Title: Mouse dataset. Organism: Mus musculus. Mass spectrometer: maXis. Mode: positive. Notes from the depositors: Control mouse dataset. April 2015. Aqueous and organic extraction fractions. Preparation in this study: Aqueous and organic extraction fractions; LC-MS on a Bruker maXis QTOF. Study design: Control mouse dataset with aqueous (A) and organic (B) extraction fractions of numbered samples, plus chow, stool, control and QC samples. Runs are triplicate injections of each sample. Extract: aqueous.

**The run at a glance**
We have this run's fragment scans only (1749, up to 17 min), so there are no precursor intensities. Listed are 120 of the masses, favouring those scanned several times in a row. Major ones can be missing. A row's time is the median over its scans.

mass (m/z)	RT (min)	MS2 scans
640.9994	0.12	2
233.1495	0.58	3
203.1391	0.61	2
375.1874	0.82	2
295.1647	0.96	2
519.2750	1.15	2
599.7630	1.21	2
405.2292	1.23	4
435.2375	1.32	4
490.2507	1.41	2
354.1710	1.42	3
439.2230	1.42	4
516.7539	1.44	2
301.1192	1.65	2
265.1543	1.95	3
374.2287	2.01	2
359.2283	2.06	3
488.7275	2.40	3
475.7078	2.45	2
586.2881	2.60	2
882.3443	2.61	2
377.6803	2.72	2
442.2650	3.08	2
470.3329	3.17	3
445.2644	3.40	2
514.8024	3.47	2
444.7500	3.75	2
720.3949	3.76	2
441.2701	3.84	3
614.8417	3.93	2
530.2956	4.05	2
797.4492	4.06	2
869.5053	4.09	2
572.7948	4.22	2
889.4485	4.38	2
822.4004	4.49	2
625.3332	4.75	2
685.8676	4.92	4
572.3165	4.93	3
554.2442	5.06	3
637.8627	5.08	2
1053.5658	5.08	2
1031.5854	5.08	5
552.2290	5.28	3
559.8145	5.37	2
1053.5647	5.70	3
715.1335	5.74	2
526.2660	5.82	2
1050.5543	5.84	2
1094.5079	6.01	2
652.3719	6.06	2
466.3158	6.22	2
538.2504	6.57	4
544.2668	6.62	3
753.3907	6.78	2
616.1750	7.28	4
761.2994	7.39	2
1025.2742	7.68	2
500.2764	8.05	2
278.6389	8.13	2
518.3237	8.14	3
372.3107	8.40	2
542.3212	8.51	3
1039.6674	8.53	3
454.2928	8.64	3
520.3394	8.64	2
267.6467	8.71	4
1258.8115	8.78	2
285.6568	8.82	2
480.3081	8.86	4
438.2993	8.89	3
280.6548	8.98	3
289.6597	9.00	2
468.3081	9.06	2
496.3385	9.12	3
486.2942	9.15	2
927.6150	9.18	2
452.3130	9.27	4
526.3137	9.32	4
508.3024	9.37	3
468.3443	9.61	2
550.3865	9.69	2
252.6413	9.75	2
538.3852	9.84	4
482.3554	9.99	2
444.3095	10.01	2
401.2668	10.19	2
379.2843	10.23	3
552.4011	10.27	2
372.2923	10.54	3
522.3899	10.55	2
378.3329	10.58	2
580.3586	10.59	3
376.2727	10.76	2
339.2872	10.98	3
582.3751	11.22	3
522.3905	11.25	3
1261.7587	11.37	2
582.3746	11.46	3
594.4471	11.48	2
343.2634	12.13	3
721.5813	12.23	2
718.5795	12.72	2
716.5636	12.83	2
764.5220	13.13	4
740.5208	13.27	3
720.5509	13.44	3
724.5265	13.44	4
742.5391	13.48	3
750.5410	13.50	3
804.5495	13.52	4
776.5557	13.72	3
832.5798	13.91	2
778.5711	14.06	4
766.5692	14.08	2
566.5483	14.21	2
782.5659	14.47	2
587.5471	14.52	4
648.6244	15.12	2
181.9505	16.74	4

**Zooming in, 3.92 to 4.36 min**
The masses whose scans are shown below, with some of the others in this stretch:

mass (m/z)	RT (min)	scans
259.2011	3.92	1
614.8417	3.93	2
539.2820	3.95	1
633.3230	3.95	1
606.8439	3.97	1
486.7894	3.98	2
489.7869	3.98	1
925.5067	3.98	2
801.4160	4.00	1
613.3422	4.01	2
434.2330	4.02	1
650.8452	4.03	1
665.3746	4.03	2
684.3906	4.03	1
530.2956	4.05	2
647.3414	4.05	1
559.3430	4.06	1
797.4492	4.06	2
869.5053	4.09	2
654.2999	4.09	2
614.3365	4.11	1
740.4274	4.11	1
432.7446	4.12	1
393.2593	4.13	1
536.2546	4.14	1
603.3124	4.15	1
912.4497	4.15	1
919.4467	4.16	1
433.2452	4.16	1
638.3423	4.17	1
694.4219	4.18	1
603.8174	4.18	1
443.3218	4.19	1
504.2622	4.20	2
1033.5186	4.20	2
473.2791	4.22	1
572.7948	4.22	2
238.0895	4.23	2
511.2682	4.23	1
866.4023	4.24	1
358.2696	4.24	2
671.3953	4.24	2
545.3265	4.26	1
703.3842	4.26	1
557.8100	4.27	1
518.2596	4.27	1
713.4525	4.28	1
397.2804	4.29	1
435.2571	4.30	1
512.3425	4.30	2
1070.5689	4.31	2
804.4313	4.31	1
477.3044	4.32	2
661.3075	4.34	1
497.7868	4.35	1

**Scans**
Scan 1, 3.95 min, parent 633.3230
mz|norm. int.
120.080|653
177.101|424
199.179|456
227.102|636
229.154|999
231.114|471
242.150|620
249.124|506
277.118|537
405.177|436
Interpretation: Formula: undetermined. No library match.

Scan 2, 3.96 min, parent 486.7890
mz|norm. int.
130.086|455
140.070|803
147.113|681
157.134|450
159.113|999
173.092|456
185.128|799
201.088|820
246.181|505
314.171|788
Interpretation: By mass alone: 157.134 C8H17N2O+, 130.086 C6H12NO2+. Formula: undetermined. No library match.

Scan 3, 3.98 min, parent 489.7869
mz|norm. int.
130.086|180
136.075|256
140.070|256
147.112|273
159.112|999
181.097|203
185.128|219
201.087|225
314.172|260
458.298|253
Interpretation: By mass alone: 147.112 C6H15N2O2+, 130.086 C6H12NO2+. Formula: undetermined. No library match.

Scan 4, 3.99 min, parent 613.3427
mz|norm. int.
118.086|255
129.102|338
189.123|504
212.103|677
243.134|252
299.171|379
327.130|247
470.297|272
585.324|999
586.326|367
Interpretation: By mass alone: 118.086 C5H12NO2+. Formula: undetermined. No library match.

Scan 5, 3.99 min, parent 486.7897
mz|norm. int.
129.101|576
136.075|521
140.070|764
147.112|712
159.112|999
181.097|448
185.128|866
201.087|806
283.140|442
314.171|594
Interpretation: By mass alone: 147.112 C6H15N2O2+. Formula: undetermined. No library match.

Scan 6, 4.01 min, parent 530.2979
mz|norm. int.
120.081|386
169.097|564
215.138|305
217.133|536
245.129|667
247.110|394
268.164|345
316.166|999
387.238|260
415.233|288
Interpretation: C27H40N5O6+; most likely C27H39N5O6 as [M+H]+. No structure assigned. Estimated probability 0.96.
Possible structures for C27H39N5O6 [M+H]+ (probability):
- CC(NC(=O)C1CCCN1C(=O)C(N)Cc1ccccc1)C(=O)NC(C(=O)N1CCCC1C(=O)O)C(C)C (in silico) 13%
- none of these 87%
Fragment ions:
- 169.097 = C8H13N2O2+
- 215.138 = C10H19N2O3+
- 217.133 = C13H17N2O+
- 245.129 = C14H17N2O2+
- 247.110 = C18H15O+
- 268.164 = C13H22N3O3+
- 387.238 = C21H31N4O3+ (C6H9NO3 lost)
- 415.233 = C22H31N4O4+ (C5H9NO2 lost)

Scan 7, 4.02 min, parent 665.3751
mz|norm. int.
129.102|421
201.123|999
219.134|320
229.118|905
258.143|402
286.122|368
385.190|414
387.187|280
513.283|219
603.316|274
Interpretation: Formula: undetermined. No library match.

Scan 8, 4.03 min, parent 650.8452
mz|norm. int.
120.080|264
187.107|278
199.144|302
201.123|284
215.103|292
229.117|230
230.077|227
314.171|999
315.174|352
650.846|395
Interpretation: Formula: undetermined. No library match.

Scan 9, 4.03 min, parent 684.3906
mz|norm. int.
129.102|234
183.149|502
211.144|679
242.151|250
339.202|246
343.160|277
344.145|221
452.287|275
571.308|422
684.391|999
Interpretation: C31H54N7O10+; most likely C31H53N7O10 as [M+H]+. No structure assigned. Estimated probability 0.95.
Fragment ions:
- 183.149 = C10H19N2O+
- 211.144 = C11H19N2O2+
- 684.391 = precursor

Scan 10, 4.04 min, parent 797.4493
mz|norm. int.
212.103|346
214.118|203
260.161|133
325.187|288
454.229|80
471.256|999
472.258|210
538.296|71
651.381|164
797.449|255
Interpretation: C35H61N10O11+; most likely C35H60N10O11 as [M+H]+. No structure assigned. Estimated probability 0.71.
Fragment ions:
- 212.103 = C9H14N3O3+
- 214.118 = C9H16N3O3+
- 797.449 = precursor

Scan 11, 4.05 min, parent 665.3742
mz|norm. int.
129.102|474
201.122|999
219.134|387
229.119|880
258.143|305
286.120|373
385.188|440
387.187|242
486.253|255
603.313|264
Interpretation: Formula: undetermined. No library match.

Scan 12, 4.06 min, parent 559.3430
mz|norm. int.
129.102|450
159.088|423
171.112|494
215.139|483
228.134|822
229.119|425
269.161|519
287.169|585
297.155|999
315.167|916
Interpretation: C25H47N6O8+; most likely C25H46N6O8 as [M+H]+. No structure assigned. Estimated probability 0.89.
Fragment ions:
- 171.112 = C8H15N2O2+
- 215.139 = C10H19N2O3+
- 228.134 = C10H18N3O3+
- 269.161 = C12H21N4O3+
- 287.169 = C12H23N4O4+
- 315.167 = C13H23N4O5+

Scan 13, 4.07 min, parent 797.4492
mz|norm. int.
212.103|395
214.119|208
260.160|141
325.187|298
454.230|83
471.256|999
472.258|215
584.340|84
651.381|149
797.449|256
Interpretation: C35H61N10O11+; most likely C35H60N10O11 as [M+H]+. No structure assigned. Estimated probability 0.71.
Fragment ions:
- 212.103 = C9H14N3O3+
- 214.119 = C9H16N3O3+
- 797.449 = precursor

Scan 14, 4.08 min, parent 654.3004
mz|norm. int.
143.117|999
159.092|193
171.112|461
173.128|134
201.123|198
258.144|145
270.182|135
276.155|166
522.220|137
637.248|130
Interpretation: Formula: undetermined. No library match.

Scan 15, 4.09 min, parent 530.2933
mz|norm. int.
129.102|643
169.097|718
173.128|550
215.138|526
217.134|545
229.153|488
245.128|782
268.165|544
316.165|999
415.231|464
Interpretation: C27H40N5O6+; most likely C27H39N5O6 as [M+H]+. No structure assigned. A better scan would help confirm this. Estimated probability 0.82.
Possible structures for C27H39N5O6 [M+H]+ (probability):
- CC(NC(=O)C1CCCN1C(=O)C(N)Cc1ccccc1)C(=O)NC(C(=O)N1CCCC1C(=O)O)C(C)C (in silico) 11%
- none of these 89%
Fragment ions:
- 169.097 = C8H13N2O2+
- 173.128 = C8H17N2O2+
- 215.138 = C10H19N2O3+
- 217.134 = C13H17N2O+
- 229.153 = C11H21N2O3+
- 245.128 = C14H17N2O2+
- 268.165 = C13H22N3O3+
- 316.165 = C17H22N3O3+
- 415.231 = C22H31N4O4+ (C5H9NO2 lost)

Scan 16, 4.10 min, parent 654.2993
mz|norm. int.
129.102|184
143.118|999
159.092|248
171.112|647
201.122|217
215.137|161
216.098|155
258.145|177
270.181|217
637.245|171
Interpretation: Formula: undetermined. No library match.

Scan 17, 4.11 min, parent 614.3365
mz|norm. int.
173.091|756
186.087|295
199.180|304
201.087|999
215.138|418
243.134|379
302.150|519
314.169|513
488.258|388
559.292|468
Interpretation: Formula: undetermined. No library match.

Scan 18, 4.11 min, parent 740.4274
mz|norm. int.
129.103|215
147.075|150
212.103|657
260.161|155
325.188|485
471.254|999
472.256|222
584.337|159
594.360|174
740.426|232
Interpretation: C33H58N9O10+; most likely C33H57N9O10 as [M+H]+. No structure assigned. Estimated probability 0.82.
Fragment ions:
- 212.103 = C9H14N3O3+
- 740.426 = precursor

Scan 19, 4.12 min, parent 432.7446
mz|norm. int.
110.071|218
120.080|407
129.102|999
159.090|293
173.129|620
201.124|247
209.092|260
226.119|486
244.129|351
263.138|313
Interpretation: By mass alone: 110.071 C5H8N3+. Often a marker: 110.071 (histidine immonium); isomers are possible. Formula: undetermined. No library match.

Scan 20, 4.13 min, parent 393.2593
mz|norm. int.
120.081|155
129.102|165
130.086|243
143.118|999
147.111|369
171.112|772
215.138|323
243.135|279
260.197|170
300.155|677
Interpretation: Formula: undetermined. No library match.

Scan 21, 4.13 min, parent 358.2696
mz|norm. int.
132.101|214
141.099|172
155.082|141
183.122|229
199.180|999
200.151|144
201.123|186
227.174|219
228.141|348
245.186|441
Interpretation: Best ion formula, uncertain: C18H36N3O4+. Estimated probability 0.55.
Possible structures for C18H35N3O4 [M+H]+ (probability):
- Leu-leu-leu, CC(C)CC(N)C(=O)NC(CC(C)C)C(=O)NC(CC(C)C)C(=O)O 23%
- Leu-Ile-Ile, CCC(C)C(NC(=O)C(NC(=O)C(N)CC(C)C)C(C)CC)C(=O)O 5%
- Ile-Ile-Ile, CCC(C)C(N)C(=O)NC(C(=O)NC(C(=O)O)C(C)CC)C(C)CC 5%
- Leu-Leu-Ile, CCC(C)C(NC(=O)C(CC(C)C)NC(=O)C(N)CC(C)C)C(=O)O 4%
- Ile-Leu-Leu, CCC(C)C(N)C(=O)NC(CC(C)C)C(=O)NC(CC(C)C)C(=O)O 3%
- none of these 60%
Fragment ions:
- 199.180 = C11H23N2O+ (C7H13NO3 lost)
- 201.123 = C9H17N2O3+ (C9H19NO lost)
- 227.174 = C12H23N2O2+ (C6H13NO2 lost)
- 245.186 = C12H25N2O3+ (C6H11NO lost)

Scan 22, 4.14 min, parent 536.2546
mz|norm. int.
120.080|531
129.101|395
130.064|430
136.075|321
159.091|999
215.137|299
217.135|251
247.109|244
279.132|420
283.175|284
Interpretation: By mass alone: 159.091 C10H11N2+, 130.064 C9H8N+. Often a marker: 159.091 (tryptophan immonium), 130.064 (indole methylene); isomers are possible. Formula: undetermined. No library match.

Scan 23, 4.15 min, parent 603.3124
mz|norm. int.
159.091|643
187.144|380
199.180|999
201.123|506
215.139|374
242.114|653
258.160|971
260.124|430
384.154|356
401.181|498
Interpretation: Best ion formula, uncertain: C29H43N6O8+. Estimated probability 0.54.
Possible structures for C29H42N6O8 [M+H]+ (probability):
- CC(C)CC(NC(=O)C(CCC(=O)O)NC(=O)CN)C(=O)NC(C(=O)NC(Cc1c[nH]c2ccccc12)C(=O)O)C(C)C 10%
- none of these 90%
Fragment ions:
- 159.091 = C10H11N2+
- 187.144 = C9H19N2O2+
- 199.180 = C11H23N2O+
- 201.123 = C9H17N2O3+
- 215.139 = C10H19N2O3+
- 242.114 = C10H16N3O4+
- 258.160 = C15H20N3O+
- 260.124 = C10H18N3O5+
- 384.154 = C20H22N3O5+
- 401.181 = C20H25N4O5+

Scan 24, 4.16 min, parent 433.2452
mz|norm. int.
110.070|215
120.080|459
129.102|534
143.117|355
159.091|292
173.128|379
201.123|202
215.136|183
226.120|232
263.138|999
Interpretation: By mass alone: 159.091 C10H11N2+. Often a marker: 159.091 (tryptophan immonium); isomers are possible. Formula: undetermined. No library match.

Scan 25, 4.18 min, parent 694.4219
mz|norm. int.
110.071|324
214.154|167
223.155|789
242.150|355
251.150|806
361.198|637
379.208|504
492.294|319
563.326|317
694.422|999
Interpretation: C32H56N9O8+; most likely C32H55N9O8 as [M+H]+. No structure assigned. Estimated probability 0.89.
Fragment ions:
- 110.071 = C5H8N3+
- 214.154 = C10H20N3O2+
- 223.155 = C11H19N4O+
- 242.150 = C11H20N3O3+
- 563.326 = C26H43N8O6+ (C6H13NO2 lost)
- 694.422 = precursor

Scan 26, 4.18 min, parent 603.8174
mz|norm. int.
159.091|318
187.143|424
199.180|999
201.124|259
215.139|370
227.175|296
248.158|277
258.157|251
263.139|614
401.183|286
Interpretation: By mass alone: 159.091 C10H11N2+. Often a marker: 159.091 (tryptophan immonium); isomers are possible. Formula: undetermined. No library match.

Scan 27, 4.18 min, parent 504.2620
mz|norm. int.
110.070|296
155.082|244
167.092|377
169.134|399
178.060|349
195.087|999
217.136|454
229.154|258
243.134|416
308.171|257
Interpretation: By mass alone: 169.134 C9H17N2O+. Formula: undetermined. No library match.

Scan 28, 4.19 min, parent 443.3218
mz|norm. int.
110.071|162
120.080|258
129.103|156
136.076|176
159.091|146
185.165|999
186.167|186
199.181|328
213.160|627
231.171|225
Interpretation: C22H43N4O5+; most likely C22H42N4O5 as [M+H]+. No structure assigned. Estimated probability 0.91.
Fragment ions:
- 110.071 = C5H8N3+
- 136.076 = C8H10NO+
- 159.091 = C10H11N2+
- 185.165 = C10H21N2O+
- 199.181 = C11H23N2O+
- 213.160 = C11H21N2O2+
- 231.171 = C11H23N2O3+

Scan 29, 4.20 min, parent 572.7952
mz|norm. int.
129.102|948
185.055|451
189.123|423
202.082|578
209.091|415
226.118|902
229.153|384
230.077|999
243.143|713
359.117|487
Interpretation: Formula: undetermined. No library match.

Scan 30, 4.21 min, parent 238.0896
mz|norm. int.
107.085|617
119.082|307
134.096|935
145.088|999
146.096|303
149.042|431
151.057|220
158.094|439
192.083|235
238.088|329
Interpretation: C12H16NO2S+; most likely C12H15NO2S as [M+H]+. No structure assigned. Estimated probability 0.98. Likely class: Carboxylic acids and derivatives.
Possible structures for C12H15NO2S [M+H]+ (probability):
- 2-(3,4-dimethylphenyl)-1,3-thiazolidine-4-carboxylic acid, Cc1ccc(C2NC(C(=O)O)CS2)cc1C 16%
- 2-(3,5-dimethylphenyl)-1,3-thiazolidine-4-carboxylic acid, Cc1cc(C)cc(C2NC(C(=O)O)CS2)c1 16%
- none of these 68%
Fragment ions:
- 107.085 = C8H11+ (C4H5NO2S lost)
- 134.096 = C9H12N+ (C3H4O2S lost)
- 145.088 = C10H11N+•
- 146.096 = C10H12N+ (C2H4O2S lost)
- 149.042 = C9H9S+ (C3H7NO2 lost)
- 151.057 = C9H11S+ (C3H5NO2 lost)
- 192.083 = C11H14NS+ (CH2O2 lost)
- 238.088 = precursor

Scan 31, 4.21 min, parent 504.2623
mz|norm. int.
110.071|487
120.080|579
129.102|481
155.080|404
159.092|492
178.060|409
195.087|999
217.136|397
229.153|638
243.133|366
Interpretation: By mass alone: 110.071 C5H8N3+. Often a marker: 110.071 (histidine immonium); isomers are possible. Formula: undetermined. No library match.

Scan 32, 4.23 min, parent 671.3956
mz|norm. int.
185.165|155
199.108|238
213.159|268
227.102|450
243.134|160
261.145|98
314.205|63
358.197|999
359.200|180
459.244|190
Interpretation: C31H55N6O10+; most likely C31H54N6O10 as [M+H]+. No structure assigned. Estimated probability 0.94.
Fragment ions:
- 185.165 = C10H21N2O+
- 199.108 = C9H15N2O3+
- 213.159 = C11H21N2O2+
- 358.197 = C16H28N3O6+
- 459.244 = C20H35N4O8+

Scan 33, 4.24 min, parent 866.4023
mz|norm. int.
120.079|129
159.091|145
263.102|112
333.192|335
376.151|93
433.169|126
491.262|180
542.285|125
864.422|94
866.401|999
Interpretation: By mass alone: 159.091 C10H11N2+. Often a marker: 159.091 (tryptophan immonium); isomers are possible. Formula: undetermined. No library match.

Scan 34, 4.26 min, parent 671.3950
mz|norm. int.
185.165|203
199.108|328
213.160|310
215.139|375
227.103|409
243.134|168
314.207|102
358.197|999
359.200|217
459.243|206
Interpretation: C31H55N6O10+; most likely C31H54N6O10 as [M+H]+. No structure assigned. Estimated probability 0.92.
Fragment ions:
- 185.165 = C10H21N2O+
- 199.108 = C9H15N2O3+
- 213.160 = C11H21N2O2+
- 215.139 = C10H19N2O3+
- 314.207 = C15H28N3O4+
- 358.197 = C16H28N3O6+

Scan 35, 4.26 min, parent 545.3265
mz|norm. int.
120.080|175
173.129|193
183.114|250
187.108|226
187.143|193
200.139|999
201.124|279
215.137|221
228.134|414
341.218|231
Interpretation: Formula: undetermined. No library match.

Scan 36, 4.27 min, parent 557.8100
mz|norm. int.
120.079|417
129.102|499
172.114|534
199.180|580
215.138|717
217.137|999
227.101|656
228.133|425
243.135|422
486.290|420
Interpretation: Formula: undetermined. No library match.

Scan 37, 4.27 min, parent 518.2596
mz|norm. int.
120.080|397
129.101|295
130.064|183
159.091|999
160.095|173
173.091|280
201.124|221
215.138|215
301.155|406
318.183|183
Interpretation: By mass alone: 173.091 C7H13N2O3+, 159.091 C10H11N2+. Often a marker: 159.091 (tryptophan immonium); isomers are possible. Formula: undetermined. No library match.

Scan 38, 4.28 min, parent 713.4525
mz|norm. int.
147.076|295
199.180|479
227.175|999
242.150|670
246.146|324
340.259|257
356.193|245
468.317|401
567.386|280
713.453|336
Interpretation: By mass alone: 147.076 C5H11N2O3+. Formula: undetermined. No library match.

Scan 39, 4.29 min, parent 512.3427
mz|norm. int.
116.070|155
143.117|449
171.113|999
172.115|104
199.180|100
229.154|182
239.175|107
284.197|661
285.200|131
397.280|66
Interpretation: C25H46N5O6+; most likely C25H45N5O6 as [M+H]+. No structure assigned. Estimated probability 0.87.
Fragment ions:
- 116.070 = C5H10NO2+
- 143.117 = C7H15N2O+
- 171.113 = C8H15N2O2+
- 199.180 = C11H23N2O+
- 229.154 = C11H21N2O3+
- 239.175 = C13H23N2O2+
- 284.197 = C14H26N3O3+
- 397.280 = C20H37N4O4+ (C5H9NO2 lost)

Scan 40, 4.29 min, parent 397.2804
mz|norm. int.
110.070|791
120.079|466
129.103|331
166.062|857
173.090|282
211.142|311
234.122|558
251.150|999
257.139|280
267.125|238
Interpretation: Formula: undetermined. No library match.

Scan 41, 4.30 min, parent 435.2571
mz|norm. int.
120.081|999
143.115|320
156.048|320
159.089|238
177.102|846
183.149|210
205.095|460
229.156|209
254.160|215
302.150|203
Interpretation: Formula: undetermined. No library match.

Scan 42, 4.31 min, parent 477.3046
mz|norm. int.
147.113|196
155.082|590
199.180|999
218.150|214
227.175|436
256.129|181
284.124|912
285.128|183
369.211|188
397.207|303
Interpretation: Candidate ion formulas, none certain: C25H41N4O5+ 0.15. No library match.

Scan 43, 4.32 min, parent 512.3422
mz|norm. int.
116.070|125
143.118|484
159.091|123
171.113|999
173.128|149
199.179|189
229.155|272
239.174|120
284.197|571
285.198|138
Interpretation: C25H46N5O6+; most likely C25H45N5O6 as [M+H]+. No structure assigned. Estimated probability 0.87.
Fragment ions:
- 116.070 = C5H10NO2+
- 143.118 = C7H15N2O+
- 159.091 = C10H11N2+
- 171.113 = C8H15N2O2+
- 173.128 = C8H17N2O2+
- 199.179 = C11H23N2O+
- 229.155 = C11H21N2O3+
- 239.174 = C13H23N2O2+
- 284.197 = C14H26N3O3+

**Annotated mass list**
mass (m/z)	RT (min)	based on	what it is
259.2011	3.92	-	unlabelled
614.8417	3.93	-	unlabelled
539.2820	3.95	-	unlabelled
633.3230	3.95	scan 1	unlabelled
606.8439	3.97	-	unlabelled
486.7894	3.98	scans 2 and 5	unlabelled
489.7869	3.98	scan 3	unlabelled
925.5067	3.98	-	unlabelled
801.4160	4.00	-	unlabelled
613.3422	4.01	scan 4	unlabelled
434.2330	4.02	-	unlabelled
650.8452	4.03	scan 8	unlabelled
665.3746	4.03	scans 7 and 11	unlabelled
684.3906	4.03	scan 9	probably C31H53N7O10 [M+H]+
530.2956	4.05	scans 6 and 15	probably C27H39N5O6 [M+H]+
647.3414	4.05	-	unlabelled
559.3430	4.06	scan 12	probably C25H46N6O8 [M+H]+
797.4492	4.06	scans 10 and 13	probably C35H60N10O11 [M+H]+
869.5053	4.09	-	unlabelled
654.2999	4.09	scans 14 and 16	unlabelled
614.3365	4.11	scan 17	unlabelled
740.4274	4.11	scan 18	probably C33H57N9O10 [M+H]+
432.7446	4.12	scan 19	unlabelled
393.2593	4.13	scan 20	unlabelled
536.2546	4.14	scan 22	unlabelled
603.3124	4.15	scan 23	tentatively C29H43N6O8+
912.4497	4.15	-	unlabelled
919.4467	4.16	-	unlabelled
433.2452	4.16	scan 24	unlabelled
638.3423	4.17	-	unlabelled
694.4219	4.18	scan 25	probably C32H55N9O8 [M+H]+
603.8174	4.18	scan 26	unlabelled
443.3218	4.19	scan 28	probably C22H42N4O5 [M+H]+
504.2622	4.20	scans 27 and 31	unlabelled
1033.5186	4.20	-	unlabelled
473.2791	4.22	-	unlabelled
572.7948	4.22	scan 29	unlabelled
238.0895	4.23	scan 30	probably C12H15NO2S [M+H]+
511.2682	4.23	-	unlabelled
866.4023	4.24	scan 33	unlabelled
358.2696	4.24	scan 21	tentatively C18H36N3O4+
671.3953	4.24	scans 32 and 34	probably C31H54N6O10 [M+H]+
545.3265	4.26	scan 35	unlabelled
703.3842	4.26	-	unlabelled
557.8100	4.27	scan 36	unlabelled
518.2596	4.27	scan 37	unlabelled
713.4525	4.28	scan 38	unlabelled
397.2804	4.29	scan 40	unlabelled
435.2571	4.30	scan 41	unlabelled
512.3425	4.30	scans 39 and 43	probably C25H45N5O6 [M+H]+
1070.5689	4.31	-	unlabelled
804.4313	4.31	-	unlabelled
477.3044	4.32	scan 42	unlabelled
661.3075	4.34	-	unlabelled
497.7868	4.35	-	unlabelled